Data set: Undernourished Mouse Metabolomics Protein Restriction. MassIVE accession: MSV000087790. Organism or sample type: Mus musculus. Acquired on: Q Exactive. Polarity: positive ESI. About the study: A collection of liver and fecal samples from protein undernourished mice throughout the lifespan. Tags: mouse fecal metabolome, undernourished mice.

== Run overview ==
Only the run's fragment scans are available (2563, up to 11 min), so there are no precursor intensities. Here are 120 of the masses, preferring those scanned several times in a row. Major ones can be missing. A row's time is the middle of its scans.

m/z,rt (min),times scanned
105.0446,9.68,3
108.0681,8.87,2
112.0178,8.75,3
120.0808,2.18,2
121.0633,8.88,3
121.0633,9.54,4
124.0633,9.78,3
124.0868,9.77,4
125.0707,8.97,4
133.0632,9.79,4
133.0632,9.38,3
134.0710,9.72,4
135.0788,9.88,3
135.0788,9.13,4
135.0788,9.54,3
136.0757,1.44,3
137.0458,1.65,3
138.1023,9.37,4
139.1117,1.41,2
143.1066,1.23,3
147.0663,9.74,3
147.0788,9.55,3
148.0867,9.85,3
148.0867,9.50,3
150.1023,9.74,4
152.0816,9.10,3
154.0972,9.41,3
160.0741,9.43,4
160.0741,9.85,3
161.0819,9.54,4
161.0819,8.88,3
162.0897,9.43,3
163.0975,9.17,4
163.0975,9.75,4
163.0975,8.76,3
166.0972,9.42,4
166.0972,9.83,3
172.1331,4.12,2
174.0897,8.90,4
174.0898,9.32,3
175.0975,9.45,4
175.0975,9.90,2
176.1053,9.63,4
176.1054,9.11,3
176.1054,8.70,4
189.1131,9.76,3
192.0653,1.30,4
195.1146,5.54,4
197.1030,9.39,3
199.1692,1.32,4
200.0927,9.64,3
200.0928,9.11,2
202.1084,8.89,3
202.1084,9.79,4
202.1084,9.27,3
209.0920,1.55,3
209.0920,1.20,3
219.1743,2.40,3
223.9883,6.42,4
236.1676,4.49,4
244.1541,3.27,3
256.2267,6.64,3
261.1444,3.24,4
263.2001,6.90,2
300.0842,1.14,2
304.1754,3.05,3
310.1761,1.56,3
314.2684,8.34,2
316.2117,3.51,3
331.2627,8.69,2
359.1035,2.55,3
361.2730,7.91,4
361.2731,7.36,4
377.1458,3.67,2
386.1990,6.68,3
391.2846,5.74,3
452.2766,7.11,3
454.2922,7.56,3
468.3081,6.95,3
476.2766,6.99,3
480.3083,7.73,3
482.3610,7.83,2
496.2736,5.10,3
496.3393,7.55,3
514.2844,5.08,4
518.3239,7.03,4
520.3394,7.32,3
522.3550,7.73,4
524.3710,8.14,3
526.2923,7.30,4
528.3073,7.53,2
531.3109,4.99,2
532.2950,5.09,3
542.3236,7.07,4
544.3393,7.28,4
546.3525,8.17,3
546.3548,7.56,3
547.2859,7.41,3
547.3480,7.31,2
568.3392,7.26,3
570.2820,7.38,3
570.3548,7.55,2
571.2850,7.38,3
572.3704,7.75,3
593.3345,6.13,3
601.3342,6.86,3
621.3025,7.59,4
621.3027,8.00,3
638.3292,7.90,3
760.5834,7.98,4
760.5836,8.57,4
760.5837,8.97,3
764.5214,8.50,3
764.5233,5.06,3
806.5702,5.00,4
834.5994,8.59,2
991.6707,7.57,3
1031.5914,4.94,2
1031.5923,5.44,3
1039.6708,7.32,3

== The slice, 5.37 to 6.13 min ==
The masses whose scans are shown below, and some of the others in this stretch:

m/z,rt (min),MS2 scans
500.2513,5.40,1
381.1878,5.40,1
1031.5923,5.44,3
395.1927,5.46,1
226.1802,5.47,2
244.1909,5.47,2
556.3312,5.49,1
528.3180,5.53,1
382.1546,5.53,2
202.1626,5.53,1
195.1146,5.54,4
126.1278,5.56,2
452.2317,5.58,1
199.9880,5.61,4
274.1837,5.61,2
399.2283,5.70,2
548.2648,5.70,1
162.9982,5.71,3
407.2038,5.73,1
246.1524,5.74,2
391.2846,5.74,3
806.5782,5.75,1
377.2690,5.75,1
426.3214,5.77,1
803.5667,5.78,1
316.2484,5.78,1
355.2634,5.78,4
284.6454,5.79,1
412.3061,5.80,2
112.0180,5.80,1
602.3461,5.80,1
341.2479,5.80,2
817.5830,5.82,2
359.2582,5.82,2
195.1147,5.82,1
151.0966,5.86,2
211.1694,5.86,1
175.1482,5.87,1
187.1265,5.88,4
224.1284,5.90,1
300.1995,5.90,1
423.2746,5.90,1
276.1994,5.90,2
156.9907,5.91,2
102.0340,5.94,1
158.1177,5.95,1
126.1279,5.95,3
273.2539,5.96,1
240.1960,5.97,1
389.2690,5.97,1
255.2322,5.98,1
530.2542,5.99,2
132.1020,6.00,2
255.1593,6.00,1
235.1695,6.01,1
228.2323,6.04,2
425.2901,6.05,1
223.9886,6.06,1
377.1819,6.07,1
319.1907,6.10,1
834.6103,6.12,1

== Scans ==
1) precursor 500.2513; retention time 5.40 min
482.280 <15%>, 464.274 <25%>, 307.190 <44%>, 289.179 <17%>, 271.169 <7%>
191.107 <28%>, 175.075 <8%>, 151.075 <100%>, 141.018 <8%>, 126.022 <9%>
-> Ion C24H38NO10+, likely [M+NH4]+ of C24H34O10; structure open. (p = 0.97).
Peak formulas, by exact mass:
  141.018 C6H5O4+
  151.075 C9H11O2+
  175.075 C11H11O2+
  191.107 C12H15O2+
  271.169 C18H23O2+
  289.179 C18H25O3+
  307.190 C18H27O4+ (C6H11NO6 lost)

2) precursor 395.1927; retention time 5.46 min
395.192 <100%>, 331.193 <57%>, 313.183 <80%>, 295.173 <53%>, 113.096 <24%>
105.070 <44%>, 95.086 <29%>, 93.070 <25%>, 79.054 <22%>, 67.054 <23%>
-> Formula C24H24F2N2O ([M+H]+), rings plus double bonds: 13. No structure assigned.
Peak formulas, by exact mass:
  67.054 C5H7+
  79.054 C6H7+
  93.070 C7H9+
  95.086 C7H11+
  113.096 C7H13O+
  313.183 C20H24FNO+•
  331.193 C23H25NO+•
  395.192 C24H25F2N2O+ precursor

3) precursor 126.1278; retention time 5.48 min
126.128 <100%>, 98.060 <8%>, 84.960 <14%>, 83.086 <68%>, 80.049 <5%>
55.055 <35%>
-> The ion is C8H16N+. (p = 1.00). Likely class: Organonitrogen compounds.
Peak formulas, by exact mass:
  55.055 C4H7+ (C4H9N lost)
  83.086 C6H11+ (C2H5N lost)
  126.128 C8H16N+ precursor

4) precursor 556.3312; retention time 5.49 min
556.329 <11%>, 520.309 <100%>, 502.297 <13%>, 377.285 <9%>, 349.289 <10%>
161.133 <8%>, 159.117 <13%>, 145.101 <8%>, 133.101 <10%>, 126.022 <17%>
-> The ion is C29H50NO7S+. (p = 0.98). Likely class: Steroids and steroid derivatives.
Peak formulas, by exact mass:
  126.022 C2H8NO3S+
  133.101 C10H13+
  145.101 C11H13+
  159.117 C12H15+
  161.133 C12H17+
  349.289 C26H37+
  502.297 C29H44NO4S+ (3 H2O lost)
  520.309 C29H46NO5S+ (2 H2O lost)
  556.329 C29H50NO7S+ precursor

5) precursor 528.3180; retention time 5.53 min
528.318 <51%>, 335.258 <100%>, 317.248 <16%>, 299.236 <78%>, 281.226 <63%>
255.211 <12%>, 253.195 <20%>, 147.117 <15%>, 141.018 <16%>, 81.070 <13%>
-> Ion C27H46NO9+, likely [M+NH4]+ of C27H42O9; structure open. (p = 0.90). Likely class: Steroids and steroid derivatives.
Peak formulas, by exact mass:
  81.070 C6H9+
  141.018 C6H5O4+
  147.117 C11H15+
  253.195 C19H25+
  255.211 C19H27+
  281.226 C21H29+
  299.236 C21H31O+
  335.258 C21H35O3+ (C6H11NO6 lost)
  528.318 C27H46NO9+ precursor

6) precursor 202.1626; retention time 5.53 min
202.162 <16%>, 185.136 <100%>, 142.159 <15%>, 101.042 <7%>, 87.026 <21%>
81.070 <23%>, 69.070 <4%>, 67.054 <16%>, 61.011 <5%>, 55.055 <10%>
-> Ion C11H24NS+, likely [M+H]+ of C11H23NS; structure open. (p = 0.92).
Candidates for C11H23NS [M+H]+, with the chance of each:
  0.25 2-octyl-1,3-thiazolidine, CCCCCCCCC1NCCS1
  0.75 not listed
Peak formulas, by exact mass:
  55.055 C4H7+ (C7H17NS lost)
  61.011 C2H5S+ (C9H19N lost)
  67.054 C5H7+
  69.070 C5H9+ (C6H15NS lost)
  81.070 C6H9+
  87.026 C4H7S+ (C7H17N lost)
  101.042 C5H9S+ (C6H15N lost)
  142.159 C9H20N+ (C2H4S lost)
  185.136 C11H21S+ (NH3 lost)
  202.162 C11H24NS+ precursor

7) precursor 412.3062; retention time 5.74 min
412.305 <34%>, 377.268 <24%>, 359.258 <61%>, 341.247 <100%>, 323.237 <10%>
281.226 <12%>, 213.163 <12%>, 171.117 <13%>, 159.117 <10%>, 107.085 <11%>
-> The ion is C23H42NO5+. (p = 1.00). Likely class: Steroids and steroid derivatives.
Peak formulas, by exact mass:
  107.085 C8H11+
  159.117 C12H15+
  171.117 C13H15+
  213.163 C16H21+
  281.226 C21H29+
  323.237 C23H31O+
  341.247 C23H33O2+
  359.258 C23H35O3+ (2 H2O + NH3 lost)
  377.268 C23H37O4+ (H2O + NH3 lost)
  412.305 C23H42NO5+ precursor

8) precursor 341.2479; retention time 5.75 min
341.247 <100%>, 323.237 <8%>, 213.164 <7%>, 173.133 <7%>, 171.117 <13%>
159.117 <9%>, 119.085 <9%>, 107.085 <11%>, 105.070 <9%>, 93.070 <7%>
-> The ion is C23H33O2+. (p = 1.00). Likely class: Steroids and steroid derivatives.
Peak formulas, by exact mass:
  93.070 C7H9+
  105.070 C8H9+
  107.085 C8H11+
  119.085 C9H11+
  159.117 C12H15+ (C11H18O2 lost)
  171.117 C13H15+ (C10H18O2 lost)
  173.133 C13H17+ (C10H16O2 lost)
  213.164 C16H21+ (C7H12O2 lost)
  341.247 C23H33O2+ precursor

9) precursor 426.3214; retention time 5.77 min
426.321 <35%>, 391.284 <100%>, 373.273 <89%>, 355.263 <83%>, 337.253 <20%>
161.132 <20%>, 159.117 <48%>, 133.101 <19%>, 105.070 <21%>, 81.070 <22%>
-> Tentatively Muricholic acid, CC(CCC(=O)O)C1CCC2C3C(O)C(O)C4CC(O)CCC4(C)C3CCC12C or a related isomer (C24H40O5, [M+NH4]+). (p = 0.58). Likely class: Steroids and steroid derivatives.
Candidates for C24H40O5 [M+NH4]+, with the chance of each:
  0.19 Muricholic acid, CC(CCC(=O)O)C1CCC2C3C(O)C(O)C4CC(O)CCC4(C)C3CCC12C
  0.07 CC(CCC(=O)O)C1CCC2C3CCC4CCC(O)C(O)(O)C4(C)C3CCC12C
  0.05 3a,4b,7a-trihydroxy-5b-cholanoic acid, CC(CCC(=O)O)C1CCC2C3C(O)CC4C(O)C(O)CCC4(C)C3CCC12C
  0.05 3beta,5alpha,6beta-Trihydroxycholan-24-oic Acid, CC(CCC(=O)O)C1CCC2C3CC(O)C4(O)CC(O)CCC4(C)C3CCC12C
  0.05 avicholic acid, CC(CCC(=O)O)C1C(O)CC2C3C(O)CC4CC(O)CCC4(C)C3CCC21C
  0.59 not listed
Peak formulas, by exact mass:
  81.070 C6H9+
  105.070 C8H9+
  133.101 C10H13+
  159.117 C12H15+
  161.132 C12H17+
  337.253 C24H33O+
  355.263 C24H35O2+
  373.273 C24H37O3+ (2 H2O + NH3 lost)
  391.284 C24H39O4+ (H2O + NH3 lost)
  426.321 C24H44NO5+ precursor

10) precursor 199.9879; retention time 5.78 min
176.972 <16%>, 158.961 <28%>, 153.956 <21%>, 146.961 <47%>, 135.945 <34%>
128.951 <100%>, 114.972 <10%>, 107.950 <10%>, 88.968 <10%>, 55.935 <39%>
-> Reads as inorganic or metal-containing ion. (p = 0.80)

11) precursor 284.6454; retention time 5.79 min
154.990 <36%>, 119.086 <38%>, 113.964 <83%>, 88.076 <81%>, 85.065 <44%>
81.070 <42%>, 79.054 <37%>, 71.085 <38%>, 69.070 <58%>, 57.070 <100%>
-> Small ions: 81.070 C6H9+, 79.054 C6H7+, 71.085 C5H11+, 69.070 C5H9+, 57.070 C4H9+.

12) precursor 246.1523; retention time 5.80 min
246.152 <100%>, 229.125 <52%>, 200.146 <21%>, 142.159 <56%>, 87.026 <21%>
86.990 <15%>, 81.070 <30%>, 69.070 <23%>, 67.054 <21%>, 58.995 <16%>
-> [M+H]+ of C12H23NO2S, probably 2-octyl-1,3-thiazolidine-4-carboxylic acid, CCCCCCCCC1NC(C(=O)O)CS1. (p = 0.70). Likely class: Carboxylic acids and derivatives.
Candidates for C12H23NO2S [M+H]+, with the chance of each:
  0.70 2-octyl-1,3-thiazolidine-4-carboxylic acid, CCCCCCCCC1NC(C(=O)O)CS1
  0.30 not listed
Peak formulas, by exact mass:
  58.995 C2H3S+ (C10H21NO2 lost)
  67.054 C5H7+ (C7H17NO2S lost)
  69.070 C5H9+ (C7H15NO2S lost)
  81.070 C6H9+ (C6H15NO2S lost)
  86.990 C3H3OS+ (C9H21NO lost)
  87.026 C4H7S+ (C8H17NO2 lost)
  142.159 C9H20N+ (C3H4O2S lost)
  200.146 C11H22NS+ (CH2O2 lost)
  229.125 C12H21O2S+ (NH3 lost)
  246.152 C12H24NO2S+ precursor

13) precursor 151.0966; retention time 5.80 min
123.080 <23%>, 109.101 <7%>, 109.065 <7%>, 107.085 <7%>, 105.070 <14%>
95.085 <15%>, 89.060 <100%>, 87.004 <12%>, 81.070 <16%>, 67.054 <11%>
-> [M+H]+ of C6H14O4, probably Triethylene glycol, OCCOCCOCCO. (p = 0.78). Likely class: Organooxygen compounds.
Candidates for C6H14O4 [M+H]+, with the chance of each:
  0.78 Triethylene glycol, OCCOCCOCCO
  0.22 not listed
Peak formulas, by exact mass:
  67.054 C5H7+
  89.060 C4H9O2+ (*CCOCCO)

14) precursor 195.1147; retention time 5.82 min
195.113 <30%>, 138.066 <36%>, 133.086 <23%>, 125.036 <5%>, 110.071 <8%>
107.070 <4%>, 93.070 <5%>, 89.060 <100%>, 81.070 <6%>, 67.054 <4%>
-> Ion formula probably C8H20O3P+.

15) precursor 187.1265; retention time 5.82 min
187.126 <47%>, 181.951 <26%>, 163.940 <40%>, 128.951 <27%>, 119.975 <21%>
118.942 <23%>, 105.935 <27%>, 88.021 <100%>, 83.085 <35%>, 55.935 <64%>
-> The ion is C9H19N2S+. This scan alone may not settle the call. Some main peaks are unassigned, so the spectrum may be mixed.

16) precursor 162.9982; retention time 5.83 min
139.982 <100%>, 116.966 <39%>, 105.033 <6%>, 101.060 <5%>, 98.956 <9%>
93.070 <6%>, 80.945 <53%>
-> Reads as inorganic or metal-containing ion. (p = 0.80)

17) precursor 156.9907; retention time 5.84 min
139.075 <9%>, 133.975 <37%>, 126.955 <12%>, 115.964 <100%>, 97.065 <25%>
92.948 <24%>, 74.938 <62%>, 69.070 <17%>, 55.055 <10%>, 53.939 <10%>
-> Reads as inorganic or metal-containing ion. (p = 0.80)

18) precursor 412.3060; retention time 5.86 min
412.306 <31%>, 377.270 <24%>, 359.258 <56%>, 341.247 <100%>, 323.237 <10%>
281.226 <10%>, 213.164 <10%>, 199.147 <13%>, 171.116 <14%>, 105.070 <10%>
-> Tentatively Norcholic acid, CC(CC(=O)O)C1CCC2C3C(O)CC4CC(O)CCC4(C)C3CC(O)C12C (C23H38O5, [M+NH4]+). (p = 0.53). Likely class: Steroids and steroid derivatives.
Candidates for C23H38O5 [M+NH4]+, with the chance of each:
  0.53 Norcholic acid, CC(CC(=O)O)C1CCC2C3C(O)CC4CC(O)CCC4(C)C3CC(O)C12C
  0.08 CC(CCC(=O)O)C1CCC2C1C(O)CC1C2C(O)CC2CC(O)CCC21C
  0.05 CC(CCC(=O)O)C1CCC2C3C(O)CC4CC(O)CCC4C3CC(O)C12C
  0.04 Noravicholic acid, CC(CC(=O)O)C1C(O)CC2C3C(O)CC4CC(O)CCC4(C)C3CCC21C
  0.04 CC(CCC(=O)O)C1C(O)CC2C1CCC1C2C(O)CC2CC(O)CCC21C
  0.26 not listed
Peak formulas, by exact mass:
  105.070 C8H9+
  171.116 C13H15+
  199.147 C15H19+
  213.164 C16H21+
  281.226 C21H29+
  323.237 C23H31O+
  341.247 C23H33O2+
  359.258 C23H35O3+ (2 H2O + NH3 lost)
  412.306 C23H42NO5+ precursor

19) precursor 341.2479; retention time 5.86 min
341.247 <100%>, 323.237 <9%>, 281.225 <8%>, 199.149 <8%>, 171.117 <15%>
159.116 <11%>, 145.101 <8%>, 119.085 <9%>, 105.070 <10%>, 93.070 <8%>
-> The ion is C23H33O2+. (p = 0.98).
Peak formulas, by exact mass:
  93.070 C7H9+
  105.070 C8H9+
  119.085 C9H11+
  145.101 C11H13+ (C12H20O2 lost)
  159.116 C12H15+ (C11H18O2 lost)
  171.117 C13H15+ (C10H18O2 lost)
  199.149 C15H19+ (C8H14O2 lost)
  281.225 C21H29+ (C2H4O2 lost)
  323.237 C23H31O+ (H2O lost)
  341.247 C23H33O2+ precursor

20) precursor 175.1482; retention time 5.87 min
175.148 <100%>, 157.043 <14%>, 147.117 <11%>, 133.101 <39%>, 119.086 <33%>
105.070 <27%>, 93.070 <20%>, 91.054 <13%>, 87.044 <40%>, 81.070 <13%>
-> The ion is C13H19+. Possibly formed in the source. (p = 0.97).
Peak formulas, by exact mass:
  81.070 C6H9+ (C7H10 lost)
  91.054 C7H7+ (C6H12 lost)
  93.070 C7H9+ (C6H10 lost)
  105.070 C8H9+ (C5H10 lost)
  119.086 C9H11+ (C4H8 lost)
  133.101 C10H13+ (C3H6 lost)
  147.117 C11H15+ (C2H4 lost)
  175.148 C13H19+ precursor

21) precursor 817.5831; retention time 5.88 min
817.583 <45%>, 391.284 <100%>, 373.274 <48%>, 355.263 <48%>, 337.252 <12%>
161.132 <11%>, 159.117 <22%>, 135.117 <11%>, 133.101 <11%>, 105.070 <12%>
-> Comes out with scan 9, and the two masses fit one molecule, C24H40O5, as [M+NH4]+ there and [2M+H]+ here. The ion is then C48H81O10+.
Peak formulas, by exact mass:
  105.070 C8H9+
  133.101 C10H13+
  135.117 C10H15+
  159.117 C12H15+
  161.132 C12H17+
  337.252 C24H33O+
  355.263 C24H35O2+
  373.274 C24H37O3+
  391.284 C24H39O4+
  817.583 C48H81O10+ precursor

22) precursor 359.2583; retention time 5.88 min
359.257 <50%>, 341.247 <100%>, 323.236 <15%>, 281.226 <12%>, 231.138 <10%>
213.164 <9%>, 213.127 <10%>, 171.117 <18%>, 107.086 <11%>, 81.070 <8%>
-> Comes out with scan 18, and the two masses fit one molecule, C23H38O5, as [M+NH4]+ there and [M+H-2H2O]+ here. The ion is then C23H35O3+.
Peak formulas, by exact mass:
  81.070 C6H9+
  107.086 C8H11+
  171.117 C13H15+ (C10H20O3 lost)
  213.127 C15H17O+ (C8H18O2 lost)
  213.164 C16H21+ (C7H14O3 lost)
  281.226 C21H29+ (C2H6O3 lost)
  323.236 C23H31O+ (2 H2O lost)
  341.247 C23H33O2+ (H2O lost)
  359.257 C23H35O3+ precursor

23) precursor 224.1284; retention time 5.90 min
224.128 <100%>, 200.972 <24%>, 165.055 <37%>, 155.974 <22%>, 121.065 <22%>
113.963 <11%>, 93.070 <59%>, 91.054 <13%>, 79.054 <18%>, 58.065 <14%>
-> The ion is C12H18NO3+. (p = 1.00).
Peak formulas, by exact mass:
  58.065 C3H8N+ (C9H10O3 lost)
  79.054 C6H7+ (C6H11NO3 lost)
  91.054 C7H7+ (C5H11NO3 lost)
  93.070 C7H9+ (C5H9NO3 lost)
  121.065 C8H9O+ (C4H9NO2 lost)
  165.055 C9H9O3+ (C3H9N lost)
  224.128 C12H18NO3+ precursor

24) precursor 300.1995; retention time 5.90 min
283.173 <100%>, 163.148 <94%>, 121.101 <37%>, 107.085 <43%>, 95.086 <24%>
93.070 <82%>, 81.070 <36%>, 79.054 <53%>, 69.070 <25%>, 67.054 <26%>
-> The ion is C16H30NO2S+. (p = 0.93).
Peak formulas, by exact mass:
  67.054 C5H7+
  69.070 C5H9+
  79.054 C6H7+
  81.070 C6H9+
  93.070 C7H9+
  95.086 C7H11+
  107.085 C8H11+ (C8H19NO2S lost)
  121.101 C9H13+ (C7H17NO2S lost)
  163.148 C12H19+ (C4H11NO2S lost)
  283.173 C16H27O2S+ (NH3 lost)

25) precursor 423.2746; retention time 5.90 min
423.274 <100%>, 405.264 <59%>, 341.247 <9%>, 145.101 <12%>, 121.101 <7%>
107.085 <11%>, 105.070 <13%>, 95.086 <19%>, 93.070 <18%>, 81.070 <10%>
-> Ion C24H39O6+, likely [M+H]+ of C24H38O6; structure open. (p = 0.78).
Peak formulas, by exact mass:
  81.070 C6H9+
  93.070 C7H9+
  95.086 C7H11+
  105.070 C8H9+
  107.085 C8H11+
  121.101 C9H13+
  145.101 C11H13+
  341.247 C23H33O2+
  405.264 C24H37O5+ (H2O lost)
  423.274 C24H39O6+ precursor

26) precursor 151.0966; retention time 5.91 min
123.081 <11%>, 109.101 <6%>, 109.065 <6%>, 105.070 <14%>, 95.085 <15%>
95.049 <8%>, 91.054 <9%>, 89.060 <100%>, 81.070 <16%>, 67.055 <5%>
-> [M+H]+ of C6H14O4, probably Triethylene glycol, OCCOCCOCCO. (p = 0.79). Likely class: Organooxygen compounds.
Candidates for C6H14O4 [M+H]+, with the chance of each:
  0.79 Triethylene glycol, OCCOCCOCCO
  0.21 not listed
Peak formulas, by exact mass:
  67.055 C5H7+
  89.060 C4H9O2+ (*CCOCCO)

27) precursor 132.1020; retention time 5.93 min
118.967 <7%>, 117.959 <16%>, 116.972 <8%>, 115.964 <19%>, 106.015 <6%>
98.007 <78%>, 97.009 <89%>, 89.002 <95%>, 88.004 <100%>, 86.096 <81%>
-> The ion is C6H14NO2+. Some main peaks are unassigned, so the spectrum may be mixed.

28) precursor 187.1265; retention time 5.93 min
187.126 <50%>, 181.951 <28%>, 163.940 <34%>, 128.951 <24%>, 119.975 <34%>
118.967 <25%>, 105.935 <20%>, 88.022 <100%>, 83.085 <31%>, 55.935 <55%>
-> The ion is C9H19N2S+. This scan alone may not settle the call. Some main peaks are unassigned, so the spectrum may be mixed.

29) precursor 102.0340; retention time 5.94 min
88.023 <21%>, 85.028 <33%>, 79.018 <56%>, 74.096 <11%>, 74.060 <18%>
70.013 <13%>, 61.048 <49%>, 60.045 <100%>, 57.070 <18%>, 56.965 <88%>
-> Unassigned.

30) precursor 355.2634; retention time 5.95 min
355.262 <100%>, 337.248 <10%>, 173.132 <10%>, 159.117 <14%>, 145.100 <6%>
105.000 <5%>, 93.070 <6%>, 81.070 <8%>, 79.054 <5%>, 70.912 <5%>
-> Ion formula probably C24H35O2+. (p = 0.86).
Candidates for C24H34O2 [M+H]+, with the chance of each:
  0.22 CCC1CC2=CC(=O)CCC2C2CCC3(CC)C(CCC34C=CCO4)C12
  0.09 C=C1CC(CC)OC12CCC1C3CCC4=CC(=O)CCC4C3CCC12C
  0.05 C=C1CCCOC12CCC1C3CCC4=CC(=O)CCC4C3CCC12CC
  0.64 not listed
Peak formulas, by exact mass:
  79.054 C6H7+
  81.070 C6H9+
  93.070 C7H9+
  145.100 C11H13+
  159.117 C12H15+ (C12H20O2 lost)
  173.132 C13H17+ (C11H18O2 lost)
  355.262 C24H35O2+ precursor

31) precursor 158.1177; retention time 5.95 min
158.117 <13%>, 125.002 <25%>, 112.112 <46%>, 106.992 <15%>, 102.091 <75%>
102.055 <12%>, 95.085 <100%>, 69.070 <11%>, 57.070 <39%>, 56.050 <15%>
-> The ion is C8H16NO2+. (p = 1.00).
Candidates for C8H15NO2 [M+H]+, with the chance of each:
  0.12 2-aminooct-4-enoic acid, CCCC=CCC(N)C(=O)O
  0.03 2-amino-6-methylhept-5-enoic acid, CC(C)=CCCC(N)C(=O)O
  0.85 not listed
Peak formulas, by exact mass:
  56.050 C3H6N+ (C5H10O2 lost)
  57.070 C4H9+ (C4H7NO2 lost)
  69.070 C5H9+ (C3H7NO2 lost)
  95.085 C7H11+ (CH5NO2 lost)
  102.055 C4H8NO2+ (C4H8 lost)
  102.091 C5H12NO+ (C3H4O lost)
  112.112 C7H14N+ (CH2O2 lost)
  158.117 C8H16NO2+ precursor

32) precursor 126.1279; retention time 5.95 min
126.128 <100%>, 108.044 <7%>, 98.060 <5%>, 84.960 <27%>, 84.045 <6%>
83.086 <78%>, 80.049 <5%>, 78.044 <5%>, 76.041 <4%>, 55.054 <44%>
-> Ion formula probably C8H16N+. This spectrum alone may not be enough to confirm it. (p = 0.76).
Peak formulas, by exact mass:
  55.054 C4H7+ (C4H9N lost)
  83.086 C6H11+ (C2H5N lost)
  126.128 C8H16N+ precursor

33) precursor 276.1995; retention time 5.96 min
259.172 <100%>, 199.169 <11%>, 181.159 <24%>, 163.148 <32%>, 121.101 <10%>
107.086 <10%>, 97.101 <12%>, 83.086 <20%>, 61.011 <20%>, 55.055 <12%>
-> Ion formula probably C14H30NO2S+. This scan alone may not settle the call. (p = 0.73).
Candidates for C14H26O2S [M+NH4]+, with the chance of each:
  0.10 CCCCCCCCCC1CC(=O)OCCS1 (in silico)
  0.90 not listed
Peak formulas, by exact mass:
  55.055 C4H7+
  61.011 C2H5S+
  83.086 C6H11+ (C8H19NO2S lost)
  97.101 C7H13+ (C7H17NO2S lost)
  107.086 C8H11+
  121.101 C9H13+
  163.148 C12H19+
  181.159 C12H21O+
  199.169 C12H23O2+ (C2H7NS lost)
  259.172 C14H27O2S+ (NH3 lost)

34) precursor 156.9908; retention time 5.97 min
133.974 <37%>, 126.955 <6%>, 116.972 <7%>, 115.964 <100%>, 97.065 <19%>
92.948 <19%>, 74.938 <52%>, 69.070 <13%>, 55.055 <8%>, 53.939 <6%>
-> Reads as inorganic or metal-containing ion. (p = 0.80)

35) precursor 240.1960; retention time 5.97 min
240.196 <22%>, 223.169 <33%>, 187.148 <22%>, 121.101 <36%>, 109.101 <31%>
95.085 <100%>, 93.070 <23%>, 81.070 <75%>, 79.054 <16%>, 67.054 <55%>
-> The ion is C14H26NO2+. (p = 0.99).
Peak formulas, by exact mass:
  67.054 C5H7+ (C9H19NO2 lost)
  79.054 C6H7+ (C8H19NO2 lost)
  81.070 C6H9+ (C8H17NO2 lost)
  93.070 C7H9+ (C7H17NO2 lost)
  95.085 C7H11+ (C7H15NO2 lost)
  109.101 C8H13+ (C6H13NO2 lost)
  121.101 C9H13+ (C5H13NO2 lost)
  187.148 C14H19+ (2 H2O + NH3 lost)
  223.169 C14H23O2+ (NH3 lost)
  240.196 C14H26NO2+ precursor

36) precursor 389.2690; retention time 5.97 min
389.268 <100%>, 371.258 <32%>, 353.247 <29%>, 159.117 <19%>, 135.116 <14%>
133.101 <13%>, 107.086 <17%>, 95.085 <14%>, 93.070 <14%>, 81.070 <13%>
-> The ion is C24H37O4+. (p = 0.99). Likely class: Steroids and steroid derivatives.
Peak formulas, by exact mass:
  81.070 C6H9+
  93.070 C7H9+
  95.085 C7H11+
  107.086 C8H11+
  133.101 C10H13+
  135.116 C10H15+
  159.117 C12H15+
  353.247 C24H33O2+ (2 H2O lost)
  371.258 C24H35O3+ (H2O lost)
  389.268 C24H37O4+ precursor

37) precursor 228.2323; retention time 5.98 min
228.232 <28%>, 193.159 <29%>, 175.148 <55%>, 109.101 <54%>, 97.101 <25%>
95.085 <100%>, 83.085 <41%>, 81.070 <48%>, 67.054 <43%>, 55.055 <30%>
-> The ion is C14H30NO+. (p = 0.97).
Peak formulas, by exact mass:
  55.055 C4H7+ (C10H23NO lost)
  67.054 C5H7+
  81.070 C6H9+
  83.085 C6H11+ (C8H19NO lost)
  95.085 C7H11+
  97.101 C7H13+ (C7H17NO lost)
  109.101 C8H13+
  228.232 C14H30NO+ precursor

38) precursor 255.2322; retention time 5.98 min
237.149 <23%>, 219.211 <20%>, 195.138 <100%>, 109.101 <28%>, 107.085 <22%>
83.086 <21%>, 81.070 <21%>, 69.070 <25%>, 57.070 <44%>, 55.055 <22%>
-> The ion is C16H31O2+. (p = 1.00). Likely class: Fatty Acyls.
Peak formulas, by exact mass:
  55.055 C4H7+
  57.070 C4H9+ (C12H22O2 lost)
  69.070 C5H9+ (C11H22O2 lost)
  81.070 C6H9+ (C10H22O2 lost)
  83.086 C6H11+ (C10H20O2 lost)
  107.085 C8H11+
  109.101 C8H13+ (C8H18O2 lost)
  219.211 C16H27+ (2 H2O lost)

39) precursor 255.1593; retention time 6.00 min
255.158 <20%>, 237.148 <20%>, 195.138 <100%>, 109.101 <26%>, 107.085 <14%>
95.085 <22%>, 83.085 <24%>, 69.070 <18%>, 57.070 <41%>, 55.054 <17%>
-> Ion formula probably C14H23O4+. (p = 0.87).
Peak formulas, by exact mass:
  55.054 C4H7+
  57.070 C4H9+ (C10H14O4 lost)
  69.070 C5H9+ (C9H14O4 lost)
  83.085 C6H11+ (C8H12O4 lost)
  95.085 C7H11+ (C7H12O4 lost)
  107.085 C8H11+ (C6H12O4 lost)
  109.101 C8H13+ (C6H10O4 lost)
  195.138 C12H19O2+ (C2H4O2 lost)
  237.148 C14H21O3+ (H2O lost)
  255.158 C14H23O4+ precursor

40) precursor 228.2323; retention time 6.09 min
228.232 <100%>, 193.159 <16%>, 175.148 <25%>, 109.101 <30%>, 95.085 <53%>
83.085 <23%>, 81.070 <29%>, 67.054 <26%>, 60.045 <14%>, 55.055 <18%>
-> Ion C14H30NO+, likely [M+H]+ of C14H29NO; structure open. (p = 0.95).
Candidates for C14H29NO [M+H]+, with the chance of each:
  0.27 2-aminotetradec-3-en-1-ol, CCCCCCCCCCC=CC(N)CO
  0.73 not listed
Peak formulas, by exact mass:
  55.055 C4H7+ (C10H23NO lost)
  60.045 C2H6NO+ (C12H24 lost)
  67.054 C5H7+
  81.070 C6H9+
  83.085 C6H11+ (C8H19NO lost)
  95.085 C7H11+
  109.101 C8H13+
  228.232 C14H30NO+ precursor

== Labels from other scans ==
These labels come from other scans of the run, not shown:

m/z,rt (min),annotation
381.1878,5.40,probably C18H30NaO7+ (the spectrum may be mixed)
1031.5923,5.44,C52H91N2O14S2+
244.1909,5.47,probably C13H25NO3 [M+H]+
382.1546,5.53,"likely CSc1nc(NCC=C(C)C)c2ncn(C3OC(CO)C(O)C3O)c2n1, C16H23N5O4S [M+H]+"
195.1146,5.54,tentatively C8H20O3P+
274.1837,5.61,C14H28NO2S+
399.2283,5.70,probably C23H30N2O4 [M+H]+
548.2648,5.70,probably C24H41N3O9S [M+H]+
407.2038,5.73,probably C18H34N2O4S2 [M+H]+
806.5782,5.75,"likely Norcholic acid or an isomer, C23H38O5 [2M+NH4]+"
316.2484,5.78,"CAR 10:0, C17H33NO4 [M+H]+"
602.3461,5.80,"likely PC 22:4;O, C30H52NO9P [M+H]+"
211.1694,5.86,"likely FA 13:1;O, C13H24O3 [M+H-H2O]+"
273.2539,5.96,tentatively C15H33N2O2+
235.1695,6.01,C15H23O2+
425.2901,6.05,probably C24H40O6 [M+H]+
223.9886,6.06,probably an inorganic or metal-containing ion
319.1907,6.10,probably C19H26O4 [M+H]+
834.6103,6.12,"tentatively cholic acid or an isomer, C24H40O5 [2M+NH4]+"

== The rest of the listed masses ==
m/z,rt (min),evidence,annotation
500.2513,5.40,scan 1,probably C24H34O10 [M+NH4]+
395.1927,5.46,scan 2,probably C24H24F2N2O [M+H]+
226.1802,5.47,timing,probably [M+H-H2O]+ of the molecule that gives 244.1909 (C13H25NO3)
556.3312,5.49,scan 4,C29H50NO7S+
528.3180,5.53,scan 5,probably C27H42O9 [M+NH4]+
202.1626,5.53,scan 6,probably C11H23NS [M+H]+
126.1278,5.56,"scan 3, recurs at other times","C8H16N+ (perhaps background, or a peak's tail)"
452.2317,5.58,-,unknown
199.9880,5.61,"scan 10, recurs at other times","probably an inorganic or metal-containing ion (perhaps background, or a peak's tail)"
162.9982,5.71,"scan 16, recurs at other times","probably an inorganic or metal-containing ion (perhaps background, or a peak's tail)"
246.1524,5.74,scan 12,"likely 2-octyl-1,3-thiazolidine-4-carboxylic acid, C12H23NO2S [M+H]+"
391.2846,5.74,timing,probably [M+H-H2O]+ of the molecule that gives 426.3214 (tentatively Muricholic acid or an isomer)
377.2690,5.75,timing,probably [M+H-H2O]+ of the molecule that gives 806.5782 (likely Norcholic acid or an isomer)
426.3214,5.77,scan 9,"tentatively Muricholic acid or an isomer, C24H40O5 [M+NH4]+"
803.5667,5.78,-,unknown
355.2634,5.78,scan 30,tentatively C24H35O2+
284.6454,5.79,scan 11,unknown
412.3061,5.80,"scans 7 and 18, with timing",probably [M+NH4]+ of the molecule that gives 806.5782 (likely Norcholic acid or an isomer)
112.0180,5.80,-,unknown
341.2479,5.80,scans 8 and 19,C23H33O2+
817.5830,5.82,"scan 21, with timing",probably [2M+H]+ of the molecule that gives 426.3214 (tentatively Muricholic acid or an isomer)
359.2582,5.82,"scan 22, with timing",probably [M+H-2H2O]+ of the molecule that gives 806.5782 (likely Norcholic acid or an isomer)
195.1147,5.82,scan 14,tentatively C8H20O3P+
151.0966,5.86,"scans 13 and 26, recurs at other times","likely Triethylene glycol, C6H14O4 [M+H]+, usually a lab contaminant (perhaps background, or a peak's tail)"
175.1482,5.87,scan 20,C13H19+
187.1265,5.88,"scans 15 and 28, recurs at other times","probably C9H19N2S+ (the spectrum may be mixed) (perhaps background, or a peak's tail)"
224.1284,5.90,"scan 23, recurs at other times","C12H18NO3+ (perhaps background, or a peak's tail)"
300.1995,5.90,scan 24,C16H30NO2S+
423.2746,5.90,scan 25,probably C24H38O6 [M+H]+
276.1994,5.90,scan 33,tentatively C14H30NO2S+
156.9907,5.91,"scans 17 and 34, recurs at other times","probably an inorganic or metal-containing ion (perhaps background, or a peak's tail)"
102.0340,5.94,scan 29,unknown
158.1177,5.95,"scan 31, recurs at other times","C8H16NO2+ (perhaps background, or a peak's tail)"
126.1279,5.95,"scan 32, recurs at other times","tentatively C8H16N+ (perhaps background, or a peak's tail)"
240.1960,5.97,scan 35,C14H26NO2+
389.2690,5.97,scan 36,C24H37O4+
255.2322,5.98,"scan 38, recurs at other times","C16H31O2+ (perhaps background, or a peak's tail)"
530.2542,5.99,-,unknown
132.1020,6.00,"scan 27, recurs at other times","probably C6H14NO2+ (the spectrum may be mixed) (perhaps background, or a peak's tail)"
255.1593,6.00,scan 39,tentatively C14H23O4+
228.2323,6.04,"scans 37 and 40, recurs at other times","probably C14H29NO [M+H]+ (perhaps background, or a peak's tail)"
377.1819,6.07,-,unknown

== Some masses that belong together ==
- At 5.47 min, 2 masses probably come from one molecule, C13H25NO3: 244.1909 [M+H]+ and 226.1802 [M+H-H2O]+.
- At 5.75 min, 4 masses probably come from one molecule, likely Norcholic acid or an isomer (C23H38O5): 806.5782 [2M+NH4]+, 412.3061 [M+NH4]+, 377.2690 [M+H-H2O]+ and 359.2582 [M+H-2H2O]+.
- At 5.77 min, 3 masses probably come from one molecule, tentatively Muricholic acid or an isomer (C24H40O5): 426.3214 [M+NH4]+, 391.2846 [M+H-H2O]+ and 817.5830 [2M+H]+.